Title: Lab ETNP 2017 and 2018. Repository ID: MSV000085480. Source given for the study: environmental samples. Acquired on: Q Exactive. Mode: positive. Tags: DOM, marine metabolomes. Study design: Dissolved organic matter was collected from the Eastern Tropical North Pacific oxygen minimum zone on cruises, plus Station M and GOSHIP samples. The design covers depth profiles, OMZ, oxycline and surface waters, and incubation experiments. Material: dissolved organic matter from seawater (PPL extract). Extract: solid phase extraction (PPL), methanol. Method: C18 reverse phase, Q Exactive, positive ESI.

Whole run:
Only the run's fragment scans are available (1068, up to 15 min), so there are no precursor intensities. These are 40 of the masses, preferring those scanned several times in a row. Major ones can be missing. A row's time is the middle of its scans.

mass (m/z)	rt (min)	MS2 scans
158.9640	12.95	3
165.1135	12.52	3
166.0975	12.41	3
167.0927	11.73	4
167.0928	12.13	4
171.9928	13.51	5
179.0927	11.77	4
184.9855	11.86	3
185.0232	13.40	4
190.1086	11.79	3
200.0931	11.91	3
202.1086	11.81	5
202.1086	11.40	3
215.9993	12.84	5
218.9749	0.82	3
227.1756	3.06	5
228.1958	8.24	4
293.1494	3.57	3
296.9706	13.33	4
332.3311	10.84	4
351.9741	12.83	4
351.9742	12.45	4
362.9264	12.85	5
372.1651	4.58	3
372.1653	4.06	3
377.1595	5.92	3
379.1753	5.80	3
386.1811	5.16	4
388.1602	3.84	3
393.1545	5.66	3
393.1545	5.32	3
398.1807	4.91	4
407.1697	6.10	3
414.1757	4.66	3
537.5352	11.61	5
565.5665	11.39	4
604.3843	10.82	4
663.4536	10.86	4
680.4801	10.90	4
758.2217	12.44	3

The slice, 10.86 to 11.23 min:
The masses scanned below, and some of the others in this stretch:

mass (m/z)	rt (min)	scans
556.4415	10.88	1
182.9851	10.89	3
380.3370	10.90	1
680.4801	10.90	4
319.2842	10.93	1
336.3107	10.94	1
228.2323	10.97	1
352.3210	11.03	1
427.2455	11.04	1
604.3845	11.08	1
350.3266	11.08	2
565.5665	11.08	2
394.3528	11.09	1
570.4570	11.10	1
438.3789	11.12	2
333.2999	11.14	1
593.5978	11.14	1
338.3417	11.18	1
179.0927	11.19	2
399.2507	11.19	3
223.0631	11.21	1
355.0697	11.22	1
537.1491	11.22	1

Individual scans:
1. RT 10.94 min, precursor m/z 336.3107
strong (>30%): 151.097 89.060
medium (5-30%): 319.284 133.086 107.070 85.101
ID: [M+NH4]+ of C18H38O4; probably Triethylene Glycol Monododecyl Ether, CCCCCCCCCCCCOCCOCCOCCO or a near isomer. Confidence 0.72. Likely class: Organooxygen compounds.
Fragment ions: 319.284 = C18H39O4+ | 151.097 = C6H15O4+ | 107.070 = C4H11O3+ | 85.101 = C6H13+

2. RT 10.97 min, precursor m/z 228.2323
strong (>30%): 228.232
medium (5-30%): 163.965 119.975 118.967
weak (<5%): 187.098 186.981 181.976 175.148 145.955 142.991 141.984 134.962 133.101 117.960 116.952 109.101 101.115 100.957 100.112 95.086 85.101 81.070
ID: Reads as inorganic or metal-containing ion. Confidence 0.80.

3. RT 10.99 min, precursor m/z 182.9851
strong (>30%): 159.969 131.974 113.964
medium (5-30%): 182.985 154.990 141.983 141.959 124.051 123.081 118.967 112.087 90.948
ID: Reads as inorganic or metal-containing ion. Confidence 0.80.

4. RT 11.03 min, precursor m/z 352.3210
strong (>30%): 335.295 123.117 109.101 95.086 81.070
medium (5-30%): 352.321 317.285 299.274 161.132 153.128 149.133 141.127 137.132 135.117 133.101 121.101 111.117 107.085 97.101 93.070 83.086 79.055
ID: A weak lead: FA 22:3, C22H38O2, [M+NH4]+. Confidence 0.55.
Fragment ions: 352.321 = C22H42NO2+ (precursor) | 335.295 = C22H39O2+ | 317.285 = C22H37O+ | 299.274 = C22H35+ | 161.132 = C12H17+ | 153.128 = C10H17O+ | 149.133 = C11H17+ | 141.127 = C9H17O+ | 137.132 = C10H17+ | 135.117 = C10H15+ | 133.101 = C10H13+ | 123.117 = C9H15+ | 121.101 = C9H13+ | 111.117 = C8H15+ | 109.101 = C8H13+ | 107.085 = C8H11+ | 97.101 = C7H13+ | 95.086 = C7H11+ | 93.070 = C7H9+ | 83.086 = C6H11+ | 81.070 = C6H9+ | 79.055 = C6H7+

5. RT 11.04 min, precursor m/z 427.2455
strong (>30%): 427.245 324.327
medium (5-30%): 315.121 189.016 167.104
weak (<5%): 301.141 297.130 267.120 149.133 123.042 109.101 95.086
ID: Best ion formula, uncertain: C24H36NaO5+.

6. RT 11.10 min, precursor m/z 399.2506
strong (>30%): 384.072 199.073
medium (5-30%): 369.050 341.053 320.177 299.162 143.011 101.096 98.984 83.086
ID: The ion is C18H40O7P+. Confidence 0.93. Likely class: Organic phosphoric acids and derivatives.
Fragment ions: 299.162 = C12H28O6P+ | 199.073 = C6H16O5P+ | 143.011 = C2H8O5P+ | 101.096 = C6H13O+ | 98.984 = H4O4P+ | 83.086 = C6H11+

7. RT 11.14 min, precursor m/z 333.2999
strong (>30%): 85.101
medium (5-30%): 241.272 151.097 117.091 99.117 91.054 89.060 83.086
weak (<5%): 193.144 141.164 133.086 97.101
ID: Likely formula C19H40O4 ([M+H]+, ion C19H41O4+). Confidence 0.99. Likely class: Organooxygen compounds.
Ranked candidates for C19H40O4 [M+H]+: 1-[1-(1-decoxypropan-2-yloxy)propan-2-yloxy]propan-2-ol, CCCCCCCCCCOCC(C)OCC(C)OCC(C)O (26%) | 2-[2-(2-tridecoxyethoxy)ethoxy]ethanol, CCCCCCCCCCCCCOCCOCCOCCO (11%) | CC(CO)OCC(C)OCC(C)OC(C)(C)C(C)CC(C)(C)C (3%) | other (60%)
Fragment ions: 193.144 = C9H21O4+ | 151.097 = C6H15O4+ | 141.164 = C10H21+ | 117.091 = C6H13O2+ | 99.117 = C7H15+ | 97.101 = C7H13+ | 91.054 = C7H7+ | 85.101 = C6H13+ | 83.086 = C6H11+

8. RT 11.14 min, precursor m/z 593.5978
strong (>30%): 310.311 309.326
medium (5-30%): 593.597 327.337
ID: [M+H]+ of C38H76N2O2; probably CCCCCCCCCCCCCCCCCC(=O)NCCNC(=O)CCCCCCCCCCCCCCCCC or a near isomer. Confidence 0.75. Likely class: Fatty Acyls.
Fragment ions: 593.597 = C38H77N2O2+ (precursor) | 327.337 = C20H43N2O+ | 310.311 = C20H40NO+ | 309.326 = C20H41N2+

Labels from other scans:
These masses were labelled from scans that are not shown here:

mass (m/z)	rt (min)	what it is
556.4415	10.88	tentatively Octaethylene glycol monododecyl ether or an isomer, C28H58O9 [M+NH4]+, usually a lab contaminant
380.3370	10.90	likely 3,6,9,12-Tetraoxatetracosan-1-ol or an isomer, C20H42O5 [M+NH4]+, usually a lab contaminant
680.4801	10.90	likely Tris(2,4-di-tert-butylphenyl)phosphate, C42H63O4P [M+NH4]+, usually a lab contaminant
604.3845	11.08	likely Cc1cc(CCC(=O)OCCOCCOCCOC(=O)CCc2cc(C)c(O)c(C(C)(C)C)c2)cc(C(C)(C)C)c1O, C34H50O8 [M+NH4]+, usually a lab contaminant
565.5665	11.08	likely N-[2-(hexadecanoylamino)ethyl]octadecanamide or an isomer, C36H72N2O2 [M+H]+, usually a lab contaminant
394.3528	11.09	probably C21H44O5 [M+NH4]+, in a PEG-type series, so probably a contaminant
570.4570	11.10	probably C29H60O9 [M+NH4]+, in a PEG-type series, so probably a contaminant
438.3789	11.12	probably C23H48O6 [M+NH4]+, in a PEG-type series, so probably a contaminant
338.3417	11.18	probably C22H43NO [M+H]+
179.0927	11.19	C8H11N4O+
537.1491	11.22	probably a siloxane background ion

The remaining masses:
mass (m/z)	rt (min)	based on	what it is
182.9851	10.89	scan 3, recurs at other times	probably an inorganic or metal-containing ion (perhaps background, or a peak's tail)
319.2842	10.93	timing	probably [M+H]+ of the molecule that gives 336.3107 (likely Triethylene Glycol Monododecyl Ether or an isomer), usually a lab contaminant
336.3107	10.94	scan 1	likely Triethylene Glycol Monododecyl Ether or an isomer, C18H38O4 [M+NH4]+, usually a lab contaminant
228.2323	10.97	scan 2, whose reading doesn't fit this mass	unlabelled
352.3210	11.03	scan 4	tentatively FA 22:3, C22H38O2 [M+NH4]+
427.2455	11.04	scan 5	tentatively C24H36NaO5+
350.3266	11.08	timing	probably [M+NH4]+ of the molecule that gives 333.2999 (C19H40O4)
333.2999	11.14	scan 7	probably C19H40O4 [M+H]+
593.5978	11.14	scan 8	likely CCCCCCCCCCCCCCCCCC(=O)NCCNC(=O)CCCCCCCCCCCCCCCCC or an isomer, C38H76N2O2 [M+H]+, usually a lab contaminant
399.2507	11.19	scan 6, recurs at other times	C18H40O7P+ (perhaps background, or a peak's tail)
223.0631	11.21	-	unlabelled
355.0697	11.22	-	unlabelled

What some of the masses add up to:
- At 10.94 min, 2 masses probably come from one molecule, likely Triethylene Glycol Monododecyl Ether or an isomer (C18H38O4), usually a lab contaminant: 336.3107 [M+NH4]+ and 319.2842 [M+H]+.
- At 11.14 min, 2 masses probably come from one molecule, C19H40O4: 333.2999 [M+H]+ and 350.3266 [M+NH4]+.